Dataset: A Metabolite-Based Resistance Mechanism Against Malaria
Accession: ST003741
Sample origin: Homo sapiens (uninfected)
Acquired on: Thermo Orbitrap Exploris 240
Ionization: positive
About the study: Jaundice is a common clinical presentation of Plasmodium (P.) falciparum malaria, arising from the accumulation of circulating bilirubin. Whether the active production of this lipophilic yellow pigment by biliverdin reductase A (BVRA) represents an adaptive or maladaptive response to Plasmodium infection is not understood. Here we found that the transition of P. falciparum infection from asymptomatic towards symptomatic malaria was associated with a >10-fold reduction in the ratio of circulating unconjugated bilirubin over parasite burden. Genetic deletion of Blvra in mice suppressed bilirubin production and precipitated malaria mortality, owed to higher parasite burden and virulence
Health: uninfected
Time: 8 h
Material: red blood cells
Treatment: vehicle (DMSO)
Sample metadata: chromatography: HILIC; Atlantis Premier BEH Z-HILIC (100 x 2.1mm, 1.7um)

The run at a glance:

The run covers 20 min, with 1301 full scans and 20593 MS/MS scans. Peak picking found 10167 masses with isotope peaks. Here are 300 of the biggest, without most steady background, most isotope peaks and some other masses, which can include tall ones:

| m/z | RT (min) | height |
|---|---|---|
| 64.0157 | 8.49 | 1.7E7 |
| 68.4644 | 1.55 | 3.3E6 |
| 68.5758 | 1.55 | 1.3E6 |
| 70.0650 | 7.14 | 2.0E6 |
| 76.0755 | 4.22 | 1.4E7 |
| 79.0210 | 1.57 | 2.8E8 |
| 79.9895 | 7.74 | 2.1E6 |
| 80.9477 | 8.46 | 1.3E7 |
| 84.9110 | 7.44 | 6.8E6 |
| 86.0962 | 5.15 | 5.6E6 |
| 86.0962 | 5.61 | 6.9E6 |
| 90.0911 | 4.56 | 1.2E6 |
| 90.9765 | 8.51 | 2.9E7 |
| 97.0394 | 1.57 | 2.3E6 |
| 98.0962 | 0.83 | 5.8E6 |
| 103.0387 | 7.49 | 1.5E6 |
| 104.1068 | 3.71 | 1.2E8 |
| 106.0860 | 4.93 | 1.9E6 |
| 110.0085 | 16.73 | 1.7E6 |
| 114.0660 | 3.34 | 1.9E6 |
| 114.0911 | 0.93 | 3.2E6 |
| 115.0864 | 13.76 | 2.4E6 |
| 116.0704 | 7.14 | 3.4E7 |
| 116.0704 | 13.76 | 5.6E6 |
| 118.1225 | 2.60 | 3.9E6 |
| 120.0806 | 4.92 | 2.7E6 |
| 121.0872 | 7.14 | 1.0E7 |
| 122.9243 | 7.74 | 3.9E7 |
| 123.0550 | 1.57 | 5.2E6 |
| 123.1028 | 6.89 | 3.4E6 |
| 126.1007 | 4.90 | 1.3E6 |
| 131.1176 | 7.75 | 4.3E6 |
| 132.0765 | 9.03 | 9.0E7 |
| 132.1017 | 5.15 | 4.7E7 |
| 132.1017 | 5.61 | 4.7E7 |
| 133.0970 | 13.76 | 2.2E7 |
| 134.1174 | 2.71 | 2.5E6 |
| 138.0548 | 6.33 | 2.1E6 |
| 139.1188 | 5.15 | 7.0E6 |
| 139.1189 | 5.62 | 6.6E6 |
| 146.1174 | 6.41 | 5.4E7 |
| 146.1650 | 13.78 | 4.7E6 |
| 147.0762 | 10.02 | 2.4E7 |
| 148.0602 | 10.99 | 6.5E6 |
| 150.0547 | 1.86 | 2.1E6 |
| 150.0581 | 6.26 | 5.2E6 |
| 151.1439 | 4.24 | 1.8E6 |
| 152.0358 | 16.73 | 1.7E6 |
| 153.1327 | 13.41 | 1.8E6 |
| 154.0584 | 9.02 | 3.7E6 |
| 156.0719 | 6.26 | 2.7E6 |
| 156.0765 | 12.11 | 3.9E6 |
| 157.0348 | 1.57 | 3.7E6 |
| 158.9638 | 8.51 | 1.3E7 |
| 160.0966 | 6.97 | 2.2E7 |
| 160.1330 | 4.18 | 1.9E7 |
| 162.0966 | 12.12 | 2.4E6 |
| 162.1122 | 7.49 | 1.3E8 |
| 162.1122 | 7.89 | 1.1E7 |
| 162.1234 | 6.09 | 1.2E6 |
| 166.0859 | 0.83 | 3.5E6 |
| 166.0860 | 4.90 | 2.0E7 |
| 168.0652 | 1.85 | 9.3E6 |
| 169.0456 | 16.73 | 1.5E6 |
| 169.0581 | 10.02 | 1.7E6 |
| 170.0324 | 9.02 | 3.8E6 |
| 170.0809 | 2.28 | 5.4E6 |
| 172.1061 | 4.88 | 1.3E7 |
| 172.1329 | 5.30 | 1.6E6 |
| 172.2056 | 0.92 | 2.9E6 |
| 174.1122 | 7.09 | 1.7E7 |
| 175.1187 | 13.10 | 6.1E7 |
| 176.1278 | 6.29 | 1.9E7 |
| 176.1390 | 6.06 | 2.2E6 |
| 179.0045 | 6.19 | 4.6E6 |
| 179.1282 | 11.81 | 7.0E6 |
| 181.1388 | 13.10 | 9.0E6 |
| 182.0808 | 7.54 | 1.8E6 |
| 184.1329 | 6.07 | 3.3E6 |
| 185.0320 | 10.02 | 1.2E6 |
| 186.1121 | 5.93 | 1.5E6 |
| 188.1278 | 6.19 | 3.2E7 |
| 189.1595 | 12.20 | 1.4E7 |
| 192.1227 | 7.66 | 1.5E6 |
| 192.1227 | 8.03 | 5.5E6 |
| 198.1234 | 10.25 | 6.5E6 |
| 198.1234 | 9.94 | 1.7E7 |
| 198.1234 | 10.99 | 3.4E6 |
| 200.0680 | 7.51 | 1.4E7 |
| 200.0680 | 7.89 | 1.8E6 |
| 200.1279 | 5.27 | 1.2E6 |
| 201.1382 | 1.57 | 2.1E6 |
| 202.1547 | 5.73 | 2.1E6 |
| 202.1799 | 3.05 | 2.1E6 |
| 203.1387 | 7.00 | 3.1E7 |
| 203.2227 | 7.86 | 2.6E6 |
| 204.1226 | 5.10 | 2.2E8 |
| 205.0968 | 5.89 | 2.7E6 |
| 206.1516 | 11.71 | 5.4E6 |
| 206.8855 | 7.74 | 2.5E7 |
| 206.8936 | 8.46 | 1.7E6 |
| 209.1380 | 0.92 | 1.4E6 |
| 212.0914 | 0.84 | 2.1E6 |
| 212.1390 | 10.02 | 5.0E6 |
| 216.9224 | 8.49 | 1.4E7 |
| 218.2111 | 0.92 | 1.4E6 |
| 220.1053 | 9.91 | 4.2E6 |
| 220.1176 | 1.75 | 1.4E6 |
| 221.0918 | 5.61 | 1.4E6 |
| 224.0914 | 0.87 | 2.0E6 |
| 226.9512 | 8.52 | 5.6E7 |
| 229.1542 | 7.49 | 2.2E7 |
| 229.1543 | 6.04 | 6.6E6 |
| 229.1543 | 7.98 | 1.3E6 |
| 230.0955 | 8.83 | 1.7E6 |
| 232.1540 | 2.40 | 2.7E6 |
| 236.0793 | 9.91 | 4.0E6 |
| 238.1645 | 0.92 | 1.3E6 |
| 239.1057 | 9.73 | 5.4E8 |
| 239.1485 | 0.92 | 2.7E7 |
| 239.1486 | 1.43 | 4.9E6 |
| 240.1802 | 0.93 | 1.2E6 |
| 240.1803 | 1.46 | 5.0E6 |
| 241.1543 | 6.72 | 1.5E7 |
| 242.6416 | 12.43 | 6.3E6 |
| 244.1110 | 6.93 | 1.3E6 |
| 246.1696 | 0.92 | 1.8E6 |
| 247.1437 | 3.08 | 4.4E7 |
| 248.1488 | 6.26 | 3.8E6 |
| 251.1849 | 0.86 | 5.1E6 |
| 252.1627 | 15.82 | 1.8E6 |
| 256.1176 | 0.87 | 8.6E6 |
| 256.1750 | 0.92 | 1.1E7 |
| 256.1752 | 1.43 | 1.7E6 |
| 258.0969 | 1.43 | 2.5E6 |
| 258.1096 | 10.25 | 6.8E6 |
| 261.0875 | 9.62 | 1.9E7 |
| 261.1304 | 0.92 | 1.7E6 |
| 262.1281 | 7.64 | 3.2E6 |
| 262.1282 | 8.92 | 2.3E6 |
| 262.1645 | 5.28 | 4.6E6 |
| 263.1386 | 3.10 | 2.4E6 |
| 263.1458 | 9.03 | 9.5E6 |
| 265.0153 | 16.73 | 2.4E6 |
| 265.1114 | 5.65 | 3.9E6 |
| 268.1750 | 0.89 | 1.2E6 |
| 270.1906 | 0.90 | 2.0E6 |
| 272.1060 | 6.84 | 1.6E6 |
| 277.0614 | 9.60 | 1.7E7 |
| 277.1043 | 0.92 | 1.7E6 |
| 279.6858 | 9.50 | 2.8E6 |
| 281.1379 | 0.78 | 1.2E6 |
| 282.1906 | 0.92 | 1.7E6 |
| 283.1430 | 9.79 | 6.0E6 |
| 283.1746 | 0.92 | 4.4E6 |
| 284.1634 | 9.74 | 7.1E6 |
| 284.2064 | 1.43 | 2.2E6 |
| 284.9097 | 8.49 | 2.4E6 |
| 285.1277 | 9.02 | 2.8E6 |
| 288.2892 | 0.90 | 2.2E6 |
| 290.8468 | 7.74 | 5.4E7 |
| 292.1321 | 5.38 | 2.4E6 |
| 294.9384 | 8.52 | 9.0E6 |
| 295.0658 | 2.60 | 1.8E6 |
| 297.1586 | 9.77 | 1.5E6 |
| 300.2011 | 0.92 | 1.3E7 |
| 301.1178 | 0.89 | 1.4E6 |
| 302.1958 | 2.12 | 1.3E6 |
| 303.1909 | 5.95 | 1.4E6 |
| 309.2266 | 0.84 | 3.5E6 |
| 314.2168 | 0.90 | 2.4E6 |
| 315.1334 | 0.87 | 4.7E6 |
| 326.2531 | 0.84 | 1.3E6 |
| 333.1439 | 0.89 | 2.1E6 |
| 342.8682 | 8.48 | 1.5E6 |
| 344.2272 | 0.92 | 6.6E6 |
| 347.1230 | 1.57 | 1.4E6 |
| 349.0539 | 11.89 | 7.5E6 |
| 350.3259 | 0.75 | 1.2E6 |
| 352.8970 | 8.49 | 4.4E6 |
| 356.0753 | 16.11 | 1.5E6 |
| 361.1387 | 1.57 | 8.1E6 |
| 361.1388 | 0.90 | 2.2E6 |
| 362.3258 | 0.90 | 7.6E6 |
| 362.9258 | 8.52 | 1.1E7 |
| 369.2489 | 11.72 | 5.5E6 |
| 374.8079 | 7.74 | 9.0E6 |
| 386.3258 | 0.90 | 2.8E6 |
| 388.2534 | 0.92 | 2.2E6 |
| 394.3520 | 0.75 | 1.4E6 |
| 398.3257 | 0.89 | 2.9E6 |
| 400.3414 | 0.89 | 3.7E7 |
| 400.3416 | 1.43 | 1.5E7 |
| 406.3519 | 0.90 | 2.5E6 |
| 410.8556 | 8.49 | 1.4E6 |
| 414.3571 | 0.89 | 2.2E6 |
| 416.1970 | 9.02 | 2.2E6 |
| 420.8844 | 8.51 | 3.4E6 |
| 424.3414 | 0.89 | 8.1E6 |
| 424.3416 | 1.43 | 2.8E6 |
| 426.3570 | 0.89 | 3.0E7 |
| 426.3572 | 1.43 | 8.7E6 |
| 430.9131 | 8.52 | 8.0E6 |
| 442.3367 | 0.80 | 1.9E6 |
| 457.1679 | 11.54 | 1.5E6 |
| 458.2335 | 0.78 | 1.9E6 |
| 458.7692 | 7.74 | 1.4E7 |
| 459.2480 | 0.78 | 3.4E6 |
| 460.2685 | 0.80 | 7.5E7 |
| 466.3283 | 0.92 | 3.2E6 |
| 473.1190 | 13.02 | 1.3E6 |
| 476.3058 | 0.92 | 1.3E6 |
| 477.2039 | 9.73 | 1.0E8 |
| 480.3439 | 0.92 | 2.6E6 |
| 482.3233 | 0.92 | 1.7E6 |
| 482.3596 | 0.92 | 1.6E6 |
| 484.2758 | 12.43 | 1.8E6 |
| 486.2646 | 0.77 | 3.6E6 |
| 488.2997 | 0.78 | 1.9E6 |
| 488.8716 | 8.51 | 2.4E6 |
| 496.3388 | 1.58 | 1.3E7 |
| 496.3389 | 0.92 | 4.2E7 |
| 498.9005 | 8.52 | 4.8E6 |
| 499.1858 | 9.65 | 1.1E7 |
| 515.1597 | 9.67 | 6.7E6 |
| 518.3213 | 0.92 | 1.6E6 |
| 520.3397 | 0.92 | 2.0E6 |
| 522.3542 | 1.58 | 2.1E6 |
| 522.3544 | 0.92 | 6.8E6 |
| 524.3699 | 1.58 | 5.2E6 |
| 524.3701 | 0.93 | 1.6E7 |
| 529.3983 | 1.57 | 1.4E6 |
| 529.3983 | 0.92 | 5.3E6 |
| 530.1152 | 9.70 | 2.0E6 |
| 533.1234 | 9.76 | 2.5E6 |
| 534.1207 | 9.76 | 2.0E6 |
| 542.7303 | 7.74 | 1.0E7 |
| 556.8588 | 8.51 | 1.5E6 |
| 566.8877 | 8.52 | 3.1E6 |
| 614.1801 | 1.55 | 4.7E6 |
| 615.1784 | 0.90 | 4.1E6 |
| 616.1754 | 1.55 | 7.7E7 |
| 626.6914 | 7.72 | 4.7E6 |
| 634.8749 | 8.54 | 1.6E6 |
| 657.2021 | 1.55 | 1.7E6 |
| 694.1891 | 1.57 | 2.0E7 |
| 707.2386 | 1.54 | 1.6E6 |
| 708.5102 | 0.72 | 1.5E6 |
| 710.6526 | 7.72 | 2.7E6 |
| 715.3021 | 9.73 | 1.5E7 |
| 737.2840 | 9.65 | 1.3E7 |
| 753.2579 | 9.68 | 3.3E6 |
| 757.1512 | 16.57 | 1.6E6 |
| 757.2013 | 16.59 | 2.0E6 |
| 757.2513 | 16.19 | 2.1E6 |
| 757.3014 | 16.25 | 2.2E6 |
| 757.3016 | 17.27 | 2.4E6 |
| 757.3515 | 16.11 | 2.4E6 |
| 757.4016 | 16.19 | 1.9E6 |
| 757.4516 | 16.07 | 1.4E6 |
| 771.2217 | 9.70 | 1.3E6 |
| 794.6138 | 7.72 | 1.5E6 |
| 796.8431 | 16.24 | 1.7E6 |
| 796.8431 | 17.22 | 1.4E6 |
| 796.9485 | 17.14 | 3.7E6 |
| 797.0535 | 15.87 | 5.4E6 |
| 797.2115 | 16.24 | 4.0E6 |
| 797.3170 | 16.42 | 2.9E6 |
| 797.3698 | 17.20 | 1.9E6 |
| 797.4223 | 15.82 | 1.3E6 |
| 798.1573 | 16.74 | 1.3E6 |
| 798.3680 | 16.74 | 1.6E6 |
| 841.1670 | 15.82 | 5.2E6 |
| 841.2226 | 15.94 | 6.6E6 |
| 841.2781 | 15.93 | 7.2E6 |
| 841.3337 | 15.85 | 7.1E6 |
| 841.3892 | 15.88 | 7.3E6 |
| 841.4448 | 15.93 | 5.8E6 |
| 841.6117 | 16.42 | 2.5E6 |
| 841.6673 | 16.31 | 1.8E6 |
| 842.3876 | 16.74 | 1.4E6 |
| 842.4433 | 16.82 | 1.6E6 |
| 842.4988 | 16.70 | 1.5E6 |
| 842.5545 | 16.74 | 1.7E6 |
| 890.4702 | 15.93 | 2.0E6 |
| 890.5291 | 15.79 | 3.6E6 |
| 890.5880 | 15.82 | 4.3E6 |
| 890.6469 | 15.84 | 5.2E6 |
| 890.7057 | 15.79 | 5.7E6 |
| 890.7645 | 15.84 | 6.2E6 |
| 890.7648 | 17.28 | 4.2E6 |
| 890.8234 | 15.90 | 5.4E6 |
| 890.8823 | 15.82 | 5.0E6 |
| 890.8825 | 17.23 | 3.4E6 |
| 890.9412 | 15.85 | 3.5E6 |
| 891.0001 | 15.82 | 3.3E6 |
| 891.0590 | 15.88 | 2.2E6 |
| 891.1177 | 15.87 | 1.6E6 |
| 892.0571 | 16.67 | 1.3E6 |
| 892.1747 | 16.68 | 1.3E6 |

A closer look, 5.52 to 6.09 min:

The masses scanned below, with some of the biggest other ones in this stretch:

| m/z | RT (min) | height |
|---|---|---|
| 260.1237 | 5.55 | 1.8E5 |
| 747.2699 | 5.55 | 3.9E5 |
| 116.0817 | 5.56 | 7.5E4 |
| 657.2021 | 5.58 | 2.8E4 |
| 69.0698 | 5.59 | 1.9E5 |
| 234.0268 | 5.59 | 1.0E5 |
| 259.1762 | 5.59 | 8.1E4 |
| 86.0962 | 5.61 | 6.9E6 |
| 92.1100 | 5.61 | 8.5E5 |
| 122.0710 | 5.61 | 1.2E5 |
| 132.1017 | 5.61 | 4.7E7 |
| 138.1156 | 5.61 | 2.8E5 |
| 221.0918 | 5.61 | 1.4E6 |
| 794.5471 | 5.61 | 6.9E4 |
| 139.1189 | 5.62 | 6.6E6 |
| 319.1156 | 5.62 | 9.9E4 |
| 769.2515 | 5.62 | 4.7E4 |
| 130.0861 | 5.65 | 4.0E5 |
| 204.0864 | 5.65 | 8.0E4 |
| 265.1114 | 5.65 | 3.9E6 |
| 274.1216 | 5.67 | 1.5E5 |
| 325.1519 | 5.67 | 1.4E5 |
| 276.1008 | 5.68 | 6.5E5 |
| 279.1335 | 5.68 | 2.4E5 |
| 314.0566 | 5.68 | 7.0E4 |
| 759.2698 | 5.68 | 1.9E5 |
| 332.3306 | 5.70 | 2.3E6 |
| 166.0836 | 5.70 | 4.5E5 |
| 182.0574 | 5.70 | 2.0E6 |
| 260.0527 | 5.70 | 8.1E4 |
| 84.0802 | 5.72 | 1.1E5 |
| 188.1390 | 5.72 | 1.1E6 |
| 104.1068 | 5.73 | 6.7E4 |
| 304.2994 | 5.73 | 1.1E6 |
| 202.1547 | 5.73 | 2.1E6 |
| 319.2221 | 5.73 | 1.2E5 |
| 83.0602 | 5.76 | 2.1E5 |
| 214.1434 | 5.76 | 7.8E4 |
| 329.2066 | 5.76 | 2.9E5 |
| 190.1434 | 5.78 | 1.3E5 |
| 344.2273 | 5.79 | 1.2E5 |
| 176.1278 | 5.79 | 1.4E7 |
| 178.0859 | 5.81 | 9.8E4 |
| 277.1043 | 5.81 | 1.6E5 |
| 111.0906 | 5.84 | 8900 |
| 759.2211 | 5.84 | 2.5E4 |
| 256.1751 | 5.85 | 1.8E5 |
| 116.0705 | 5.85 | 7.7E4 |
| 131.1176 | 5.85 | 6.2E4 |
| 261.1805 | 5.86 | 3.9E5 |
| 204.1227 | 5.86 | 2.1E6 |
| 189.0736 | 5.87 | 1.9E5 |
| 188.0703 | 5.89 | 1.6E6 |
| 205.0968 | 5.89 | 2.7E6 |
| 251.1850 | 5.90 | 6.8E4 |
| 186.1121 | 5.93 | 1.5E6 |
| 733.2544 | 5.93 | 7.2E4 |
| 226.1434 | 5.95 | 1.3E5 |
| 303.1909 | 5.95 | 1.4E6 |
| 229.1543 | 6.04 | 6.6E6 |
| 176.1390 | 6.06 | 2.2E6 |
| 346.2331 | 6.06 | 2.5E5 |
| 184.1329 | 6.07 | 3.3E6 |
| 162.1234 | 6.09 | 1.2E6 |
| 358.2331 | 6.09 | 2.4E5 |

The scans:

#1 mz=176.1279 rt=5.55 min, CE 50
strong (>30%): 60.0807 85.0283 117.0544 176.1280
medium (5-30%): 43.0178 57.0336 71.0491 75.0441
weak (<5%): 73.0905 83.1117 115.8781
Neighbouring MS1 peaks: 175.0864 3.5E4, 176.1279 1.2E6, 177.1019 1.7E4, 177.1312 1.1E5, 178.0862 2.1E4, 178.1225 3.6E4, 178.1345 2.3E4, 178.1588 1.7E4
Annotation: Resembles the [M+H]+ spectrum of Carnitine (C[N+](C)(C)CC(O)CC(=O)[O-], m/z 162.1125); the precursor differs by +CH2. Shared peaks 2, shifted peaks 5. Likely C8H17NO3, observed as [M+H]+. Most simply one more CH2 (methylated form or homolog), position undetermined. The formula is firmer than the structure.
Peak assignments:
- 43.0178 = C2H3O+
- 57.0336 = C3H5O+
- 60.0807 = C3H10N+
- 71.0491 = C4H7O+
- 75.0441 = C3H7O2+
- 85.0283 = C4H5O2+
- 117.0544 = C5H9O3+ (C3H9N lost)
- 176.1280 = precursor

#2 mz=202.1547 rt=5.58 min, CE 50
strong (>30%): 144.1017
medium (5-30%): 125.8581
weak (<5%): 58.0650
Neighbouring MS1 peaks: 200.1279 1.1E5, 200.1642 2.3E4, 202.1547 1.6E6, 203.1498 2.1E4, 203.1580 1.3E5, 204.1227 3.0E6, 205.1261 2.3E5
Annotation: The ion is C9H20N3O2+.
Peak assignments:
- 58.0650 = C3H8N+
- 144.1017 = C7H14NO2+ (C2H6N2 lost)

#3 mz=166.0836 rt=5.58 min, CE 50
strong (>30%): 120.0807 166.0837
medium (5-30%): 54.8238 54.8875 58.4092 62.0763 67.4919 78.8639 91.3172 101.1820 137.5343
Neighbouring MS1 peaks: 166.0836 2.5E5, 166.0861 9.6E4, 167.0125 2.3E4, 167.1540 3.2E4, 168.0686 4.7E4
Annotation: The ion is C7H13NNaO2+. Another ion of the same compound would help confirm this.

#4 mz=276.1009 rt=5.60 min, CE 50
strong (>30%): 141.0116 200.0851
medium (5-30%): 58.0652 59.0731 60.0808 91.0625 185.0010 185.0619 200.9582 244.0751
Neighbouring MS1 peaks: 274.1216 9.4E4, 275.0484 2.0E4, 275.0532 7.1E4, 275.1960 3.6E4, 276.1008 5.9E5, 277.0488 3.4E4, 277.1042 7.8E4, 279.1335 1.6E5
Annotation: C10H18N3O4S+ fits the precursor's mass; [M+H]+ of C10H17N3O4S. Structure not assigned.
Peak assignments:
- 58.0652 = C3H8N+
- 60.0808 = C3H10N+
- 141.0116 = C5H5N2OS+
- 200.0851 = C8H14N3OS+ (C2H4O3 lost)
- 244.0751 = C9H14N3O3S+ (CH4O lost)

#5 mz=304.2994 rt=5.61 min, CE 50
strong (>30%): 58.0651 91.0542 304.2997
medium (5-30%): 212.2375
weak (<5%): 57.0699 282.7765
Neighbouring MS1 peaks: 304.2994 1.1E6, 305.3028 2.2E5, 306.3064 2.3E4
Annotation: The ion is C21H38N+. Likely class: Benzene and substituted derivatives.
Peak assignments:
- 58.0651 = C3H8N+
- 91.0542 = C7H7+
- 212.2375 = C14H30N+ (C7H8 lost)
- 304.2997 = precursor

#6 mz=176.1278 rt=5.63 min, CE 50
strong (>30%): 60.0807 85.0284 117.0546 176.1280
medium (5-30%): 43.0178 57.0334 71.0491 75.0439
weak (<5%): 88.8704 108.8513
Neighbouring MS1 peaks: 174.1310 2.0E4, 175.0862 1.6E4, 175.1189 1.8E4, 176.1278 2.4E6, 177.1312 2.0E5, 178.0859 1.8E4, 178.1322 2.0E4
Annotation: The ion is C8H18NO3+.
Peak assignments:
- 43.0178 = C2H3O+
- 57.0334 = C3H5O+
- 60.0807 = C3H10N+
- 71.0491 = C4H7O+
- 75.0439 = C3H7O2+
- 85.0284 = C4H5O2+
- 117.0546 = C5H9O3+ (C3H9N lost)
- 176.1280 = precursor

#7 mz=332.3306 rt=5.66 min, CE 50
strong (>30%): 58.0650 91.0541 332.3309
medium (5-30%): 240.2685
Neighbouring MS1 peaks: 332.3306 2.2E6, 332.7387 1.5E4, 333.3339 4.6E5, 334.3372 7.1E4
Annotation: [M]+ of C23H42N: Benzyl-dimethyl-tetradecylammonium, CCCCCCCCCCCCCC[N+](C)(C)Cc1ccccc1, or an isomer much like it.
Peak assignments:
- 58.0650 = C3H8N+
- 91.0541 = C7H7+
- 240.2685 = C16H34N+ (C7H8 lost)
- 332.3309 = precursor

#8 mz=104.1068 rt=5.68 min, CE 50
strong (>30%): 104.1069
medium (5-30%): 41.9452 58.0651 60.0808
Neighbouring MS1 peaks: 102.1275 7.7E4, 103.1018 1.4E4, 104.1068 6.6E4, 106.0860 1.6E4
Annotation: The ion is C5H14NO+.
Peak assignments:
- 58.0651 = C3H8N+ (C2H6O lost)
- 60.0808 = C3H10N+ (C2H4O lost)
- 104.1069 = precursor

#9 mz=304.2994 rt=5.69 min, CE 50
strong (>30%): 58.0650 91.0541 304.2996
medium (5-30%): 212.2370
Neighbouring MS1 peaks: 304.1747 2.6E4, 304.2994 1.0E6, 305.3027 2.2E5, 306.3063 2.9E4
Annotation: [M]+ of C21H38N: Benzododecinium, CCCCCCCCCCCC[N+](C)(C)Cc1ccccc1, or an isomer much like it.
Peak assignments:
- 58.0650 = C3H8N+
- 91.0541 = C7H7+
- 212.2370 = C14H30N+ (C7H8 lost)
- 304.2996 = precursor

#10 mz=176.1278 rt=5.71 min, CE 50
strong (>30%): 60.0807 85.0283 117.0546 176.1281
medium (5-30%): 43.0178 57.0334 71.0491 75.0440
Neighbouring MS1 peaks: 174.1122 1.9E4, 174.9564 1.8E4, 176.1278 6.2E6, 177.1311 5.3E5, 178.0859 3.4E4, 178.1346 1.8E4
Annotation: The ion is C8H18NO3+.
Peak assignments:
- 43.0178 = C2H3O+
- 57.0334 = C3H5O+
- 60.0807 = C3H10N+
- 71.0491 = C4H7O+
- 75.0440 = C3H7O2+
- 85.0283 = C4H5O2+
- 117.0546 = C5H9O3+ (C3H9N lost)
- 176.1281 = precursor

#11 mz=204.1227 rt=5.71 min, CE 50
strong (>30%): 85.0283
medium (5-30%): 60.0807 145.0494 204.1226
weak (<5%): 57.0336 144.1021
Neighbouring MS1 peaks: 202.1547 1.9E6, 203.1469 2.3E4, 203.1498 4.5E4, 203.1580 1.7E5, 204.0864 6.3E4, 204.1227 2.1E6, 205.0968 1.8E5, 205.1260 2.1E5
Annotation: Acetylcarnitine, C9H17NO4, [M+H]+, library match (level 2). SMILES O(C(C)=O)C(CC(=O)[O-])C[N+](C)(C)C In shorthand, CAR 2:0.
Peak assignments:
- 57.0336 = C3H5O+
- 60.0807 = C3H10N+ protonated trimethylamine
- 85.0283 = C4H5O2+ acylcarnitine marker
- 144.1021 = C7H14NO2+ (C2H4O2 lost)
- 145.0494 = C6H9O4+ (C3H9N lost)
- 204.1226 = precursor

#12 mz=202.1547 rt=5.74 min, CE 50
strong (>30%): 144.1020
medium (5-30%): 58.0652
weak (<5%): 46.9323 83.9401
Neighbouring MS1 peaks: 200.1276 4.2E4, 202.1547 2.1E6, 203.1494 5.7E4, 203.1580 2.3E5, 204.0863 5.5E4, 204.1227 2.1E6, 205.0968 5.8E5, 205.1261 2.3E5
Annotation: The ion is C9H20N3O2+.
Peak assignments:
- 58.0652 = C3H8N+
- 144.1020 = C7H14NO2+ (C2H6N2 lost)

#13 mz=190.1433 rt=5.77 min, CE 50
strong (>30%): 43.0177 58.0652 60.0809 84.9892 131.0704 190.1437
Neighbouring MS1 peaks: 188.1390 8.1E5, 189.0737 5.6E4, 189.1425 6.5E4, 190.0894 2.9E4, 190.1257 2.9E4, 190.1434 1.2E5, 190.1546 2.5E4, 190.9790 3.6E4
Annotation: Likely formula C9H19NO3 ([M+H]+, ion C9H20NO3+).
Peak assignments:
- 43.0177 = C2H3O+
- 58.0652 = C3H8N+
- 60.0809 = C3H10N+
- 131.0704 = C6H11O3+ (C3H9N lost)
- 190.1437 = precursor

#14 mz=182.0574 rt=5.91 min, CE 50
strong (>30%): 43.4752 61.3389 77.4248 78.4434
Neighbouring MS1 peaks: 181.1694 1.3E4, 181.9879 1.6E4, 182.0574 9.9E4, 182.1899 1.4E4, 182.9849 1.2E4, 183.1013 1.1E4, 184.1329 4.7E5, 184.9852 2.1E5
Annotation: This mass peaks at the same time as that of scan 3, and together they fit one molecule, C7H13NO2, as [M+Na]+ there and [M+K]+ here. From this scan alone: The ion is C5H13NO4P+. A better scan would help confirm this. Some main peaks are unassigned, so the spectrum may be mixed.

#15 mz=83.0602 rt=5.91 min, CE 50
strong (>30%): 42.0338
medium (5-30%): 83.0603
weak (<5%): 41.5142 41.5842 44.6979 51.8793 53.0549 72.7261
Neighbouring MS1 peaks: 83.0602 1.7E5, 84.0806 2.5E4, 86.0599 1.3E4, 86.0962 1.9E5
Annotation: The ion is C4H7N2+. A better scan would help confirm this.
Peak assignments:
- 42.0338 = C2H4N+ (C2H3N lost)
- 83.0603 = precursor

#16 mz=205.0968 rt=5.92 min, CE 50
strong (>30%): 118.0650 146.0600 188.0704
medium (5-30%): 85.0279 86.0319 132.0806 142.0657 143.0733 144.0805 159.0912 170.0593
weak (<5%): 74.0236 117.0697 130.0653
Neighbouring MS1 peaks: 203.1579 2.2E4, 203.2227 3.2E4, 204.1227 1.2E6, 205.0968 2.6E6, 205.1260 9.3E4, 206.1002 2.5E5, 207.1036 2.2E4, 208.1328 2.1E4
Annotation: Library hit: Tryptophan; C11H12N2O2; [M+H]+; NC(Cc1c[nH]c2ccccc12)C(=O)O.
Peak assignments:
- 74.0236 = C2H4NO2+
- 117.0697 = C9H9+ (C2H4N2O2 lost)
- 118.0650 = C8H8N+ (*c1c[nH]c2ccccc12)
- 130.0653 = C9H8N+ indolylmethyl (quinolinium)
- 132.0806 = C9H10N+ (*Cc1c[nH]c2ccccc12)
- 142.0657 = C10H8N+ (CH5NO2 lost)
- 144.0805 = C10H10N+ (CH3NO2 lost)
- 146.0600 = C9H8NO+ (C2H5NO lost)
- 159.0912 = C10H11N2+ tryptophan immonium
- 170.0593 = C11H8NO+ (H2O + NH3 lost)
- 188.0704 = C11H10NO2+ (NH3 lost)

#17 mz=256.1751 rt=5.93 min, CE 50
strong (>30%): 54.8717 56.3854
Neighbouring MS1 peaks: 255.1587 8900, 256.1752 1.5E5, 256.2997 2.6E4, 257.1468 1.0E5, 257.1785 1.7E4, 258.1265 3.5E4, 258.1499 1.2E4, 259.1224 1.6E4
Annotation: The ion is C10H26NO6+. Another ion of the same compound would help confirm this. Some main peaks are unassigned, so the spectrum may be mixed.

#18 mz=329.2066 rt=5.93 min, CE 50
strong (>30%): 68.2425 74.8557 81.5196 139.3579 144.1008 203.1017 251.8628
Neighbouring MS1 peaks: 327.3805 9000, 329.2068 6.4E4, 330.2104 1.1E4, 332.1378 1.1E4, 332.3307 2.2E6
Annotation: Tentative composition C16H29N2O5+. A better scan would help confirm this. Some main peaks are unassigned, so the spectrum may be mixed.

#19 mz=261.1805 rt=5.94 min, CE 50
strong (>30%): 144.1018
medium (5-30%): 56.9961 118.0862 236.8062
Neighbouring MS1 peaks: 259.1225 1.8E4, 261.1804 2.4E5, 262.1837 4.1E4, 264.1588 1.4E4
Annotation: The ion is C12H25N2O4+.
Peak assignments:
- 56.9961 = C2HO2+
- 118.0862 = C5H12NO2+
- 144.1018 = C7H14NO2+

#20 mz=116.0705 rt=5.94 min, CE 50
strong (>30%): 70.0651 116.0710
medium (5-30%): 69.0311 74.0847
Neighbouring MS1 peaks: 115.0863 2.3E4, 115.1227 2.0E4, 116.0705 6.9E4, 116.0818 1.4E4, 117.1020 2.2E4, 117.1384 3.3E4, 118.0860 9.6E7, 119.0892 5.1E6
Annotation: Likely formula C5H9NO2 ([M+H]+, ion C5H10NO2+). Likely class: Carboxylic acids and derivatives.
Peak assignments:
- 70.0651 = C4H8N+ (CH2O2 lost)
- 116.0710 = precursor
Chance of each structure for C5H9NO2 [M+H]+:
- Proline, O=C(O)C1CCCN1: 37%
- none of these: 63%

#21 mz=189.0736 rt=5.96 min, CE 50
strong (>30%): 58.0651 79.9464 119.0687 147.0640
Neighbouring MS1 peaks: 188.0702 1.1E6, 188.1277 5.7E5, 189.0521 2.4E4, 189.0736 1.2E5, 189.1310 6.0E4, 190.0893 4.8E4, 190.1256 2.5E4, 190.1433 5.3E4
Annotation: The ion is C11H10NO2+. What was isolated is the M+1 isotope of that ion.

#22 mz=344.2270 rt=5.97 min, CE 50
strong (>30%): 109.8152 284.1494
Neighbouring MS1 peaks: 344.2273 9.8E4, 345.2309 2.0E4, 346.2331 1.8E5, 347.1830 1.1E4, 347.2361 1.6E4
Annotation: Tentative composition C14H34NO8+. A better scan would help confirm this. Some main peaks are unassigned, so the spectrum may be mixed.

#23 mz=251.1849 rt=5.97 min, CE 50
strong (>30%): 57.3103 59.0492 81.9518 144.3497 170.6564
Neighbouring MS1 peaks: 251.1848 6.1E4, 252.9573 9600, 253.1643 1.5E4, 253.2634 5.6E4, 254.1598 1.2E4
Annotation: Tentative composition C12H27O5+. A better scan would help confirm this. Some main peaks are unassigned, so the spectrum may be mixed.

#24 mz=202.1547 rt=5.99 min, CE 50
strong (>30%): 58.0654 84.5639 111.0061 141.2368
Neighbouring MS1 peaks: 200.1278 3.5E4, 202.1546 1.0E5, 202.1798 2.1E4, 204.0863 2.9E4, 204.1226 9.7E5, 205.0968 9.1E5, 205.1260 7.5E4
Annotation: Tentative composition C9H20N3O2+. A better scan would help confirm this.

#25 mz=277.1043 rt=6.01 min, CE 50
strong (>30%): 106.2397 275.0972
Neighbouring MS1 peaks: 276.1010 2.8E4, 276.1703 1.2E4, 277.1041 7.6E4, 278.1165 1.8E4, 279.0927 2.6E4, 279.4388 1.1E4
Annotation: The ion is C10H22KO6+. Another ion of the same compound would help confirm this. Some main peaks are unassigned, so the spectrum may be mixed.

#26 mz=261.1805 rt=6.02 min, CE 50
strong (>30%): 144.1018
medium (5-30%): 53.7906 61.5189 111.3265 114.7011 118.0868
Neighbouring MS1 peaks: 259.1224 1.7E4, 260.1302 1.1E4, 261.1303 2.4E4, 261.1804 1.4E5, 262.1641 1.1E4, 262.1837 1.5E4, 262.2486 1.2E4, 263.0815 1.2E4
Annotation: The ion is C12H25N2O4+.
Peak assignments:
- 118.0868 = C5H12NO2+
- 144.1018 = C7H14NO2+

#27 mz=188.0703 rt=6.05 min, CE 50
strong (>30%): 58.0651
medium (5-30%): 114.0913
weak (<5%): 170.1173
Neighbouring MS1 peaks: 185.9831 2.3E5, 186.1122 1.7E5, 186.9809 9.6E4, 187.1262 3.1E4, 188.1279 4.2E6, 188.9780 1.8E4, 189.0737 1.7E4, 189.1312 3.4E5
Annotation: Elutes with scan 16, and together they fit one molecule, C11H12N2O2, as [M+H]+ there and [M+H-NH3]+ here. That would make the ion C11H10NO2+.

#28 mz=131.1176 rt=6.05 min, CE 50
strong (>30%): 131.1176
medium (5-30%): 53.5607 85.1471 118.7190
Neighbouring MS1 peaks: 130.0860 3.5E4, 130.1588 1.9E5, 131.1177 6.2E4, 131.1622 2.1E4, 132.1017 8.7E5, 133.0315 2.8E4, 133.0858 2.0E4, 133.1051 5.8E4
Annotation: The ion is C6H15N2O+. A better scan would help confirm this.

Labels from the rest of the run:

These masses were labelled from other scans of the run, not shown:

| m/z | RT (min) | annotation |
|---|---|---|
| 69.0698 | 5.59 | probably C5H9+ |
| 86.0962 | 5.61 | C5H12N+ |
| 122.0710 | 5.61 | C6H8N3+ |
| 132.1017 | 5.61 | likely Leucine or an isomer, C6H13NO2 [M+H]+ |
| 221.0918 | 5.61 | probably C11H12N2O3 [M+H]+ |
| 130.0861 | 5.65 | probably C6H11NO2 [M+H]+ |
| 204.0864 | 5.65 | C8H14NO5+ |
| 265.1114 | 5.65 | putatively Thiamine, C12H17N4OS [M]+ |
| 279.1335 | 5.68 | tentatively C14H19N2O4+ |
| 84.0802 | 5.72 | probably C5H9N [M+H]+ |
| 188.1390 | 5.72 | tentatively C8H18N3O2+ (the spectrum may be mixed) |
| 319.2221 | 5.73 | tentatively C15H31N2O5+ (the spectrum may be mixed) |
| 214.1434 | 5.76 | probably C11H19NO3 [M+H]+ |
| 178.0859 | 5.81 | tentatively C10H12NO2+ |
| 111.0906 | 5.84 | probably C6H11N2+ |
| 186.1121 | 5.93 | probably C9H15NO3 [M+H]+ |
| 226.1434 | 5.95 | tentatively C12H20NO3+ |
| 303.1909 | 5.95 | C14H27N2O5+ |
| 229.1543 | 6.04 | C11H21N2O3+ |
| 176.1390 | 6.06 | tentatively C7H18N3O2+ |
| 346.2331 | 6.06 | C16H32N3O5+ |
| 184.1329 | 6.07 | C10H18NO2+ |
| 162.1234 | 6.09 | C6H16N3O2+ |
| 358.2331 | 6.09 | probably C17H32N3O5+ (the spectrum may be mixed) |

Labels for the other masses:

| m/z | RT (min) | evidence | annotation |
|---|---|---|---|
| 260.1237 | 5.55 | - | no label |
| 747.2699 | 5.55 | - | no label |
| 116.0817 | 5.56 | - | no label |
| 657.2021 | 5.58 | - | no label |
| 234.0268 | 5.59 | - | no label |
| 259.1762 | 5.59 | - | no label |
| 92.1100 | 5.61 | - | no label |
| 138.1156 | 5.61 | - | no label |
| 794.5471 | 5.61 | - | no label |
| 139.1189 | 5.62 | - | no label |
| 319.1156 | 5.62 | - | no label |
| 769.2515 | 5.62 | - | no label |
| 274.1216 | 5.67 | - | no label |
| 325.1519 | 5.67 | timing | probably [2M+K]+ of the molecule that gives 166.0836 (C7H13NO2) |
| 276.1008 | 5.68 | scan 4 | probably C10H17N3O4S [M+H]+ |
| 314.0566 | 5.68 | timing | probably [M+K]+ of the molecule that gives 276.1008 (C10H17N3O4S) |
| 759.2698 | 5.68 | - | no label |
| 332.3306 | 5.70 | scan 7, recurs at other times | Benzyl-dimethyl-tetradecylammonium or an isomer, C23H42N [M]+, usually a lab contaminant (perhaps background, or a peak's tail) |
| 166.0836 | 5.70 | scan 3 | probably C7H13NNaO2+, which with 325.1519 fits [M+Na]+ of C7H13NO2 |
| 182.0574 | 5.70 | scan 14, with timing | probably C5H13NO4P+ (the spectrum may be mixed), though it may just be [M+K]+ of the molecule that gives 166.0836 (C7H13NO2) |
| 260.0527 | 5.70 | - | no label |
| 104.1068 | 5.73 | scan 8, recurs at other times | C5H14NO+ (perhaps background, or a peak's tail) |
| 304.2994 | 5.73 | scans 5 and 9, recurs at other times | Benzododecinium or an isomer, C21H38N [M]+, usually a lab contaminant (perhaps background, or a peak's tail) |
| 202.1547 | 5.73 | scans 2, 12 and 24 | C9H20N3O2+ |
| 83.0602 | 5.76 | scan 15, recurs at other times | probably C4H7N2+ (perhaps background, or a peak's tail) |
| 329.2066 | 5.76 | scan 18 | tentatively C16H29N2O5+ (the spectrum may be mixed) |
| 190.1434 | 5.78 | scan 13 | probably C9H19NO3 [M+H]+ |
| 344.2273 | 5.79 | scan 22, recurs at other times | tentatively C14H34NO8+ (the spectrum may be mixed) (perhaps background, or a peak's tail) |
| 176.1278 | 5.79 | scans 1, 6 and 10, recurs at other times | probably C8H17NO3 [M+H]+ (perhaps background, or a peak's tail) |
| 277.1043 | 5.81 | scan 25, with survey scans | probably an isotope peak of 276.1008, and not the ion that its scan alone suggests |
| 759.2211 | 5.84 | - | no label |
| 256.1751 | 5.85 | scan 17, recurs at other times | probably C10H26NO6+ (the spectrum may be mixed) (perhaps background, or a peak's tail) |
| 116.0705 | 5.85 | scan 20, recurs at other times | probably C5H9NO2 [M+H]+ (perhaps background, or a peak's tail) |
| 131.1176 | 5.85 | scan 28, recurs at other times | probably C6H15N2O+ (perhaps background, or a peak's tail) |
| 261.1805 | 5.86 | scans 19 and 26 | C12H25N2O4+ |
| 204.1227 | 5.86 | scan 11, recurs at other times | putatively Acetylcarnitine, C9H17NO4 [M+H]+ (perhaps background, or a peak's tail) |
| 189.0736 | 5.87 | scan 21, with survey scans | probably an isotope peak of 188.0703 |
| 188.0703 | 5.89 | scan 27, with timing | probably [M+H-NH3]+ of the molecule that gives 205.0968 (putatively Tryptophan) |
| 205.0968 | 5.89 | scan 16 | putatively Tryptophan, C11H12N2O2 [M+H]+ |
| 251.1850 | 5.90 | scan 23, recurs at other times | tentatively C12H27O5+ (the spectrum may be mixed) (perhaps background, or a peak's tail) |
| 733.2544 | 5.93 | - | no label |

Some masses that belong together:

- At 5.68 min, 2 masses probably come from one molecule, C10H17N3O4S: 276.1008 [M+H]+ and 314.0566 [M+K]+.
- At 5.70 min, 2 masses probably come from one molecule, C7H13NO2: 166.0836 [M+Na]+ and 325.1519 [2M+K]+.
- At 5.89 min, 2 masses probably come from one molecule, putatively Tryptophan (C11H12N2O2): 205.0968 [M+H]+ and 188.0703 [M+H-NH3]+.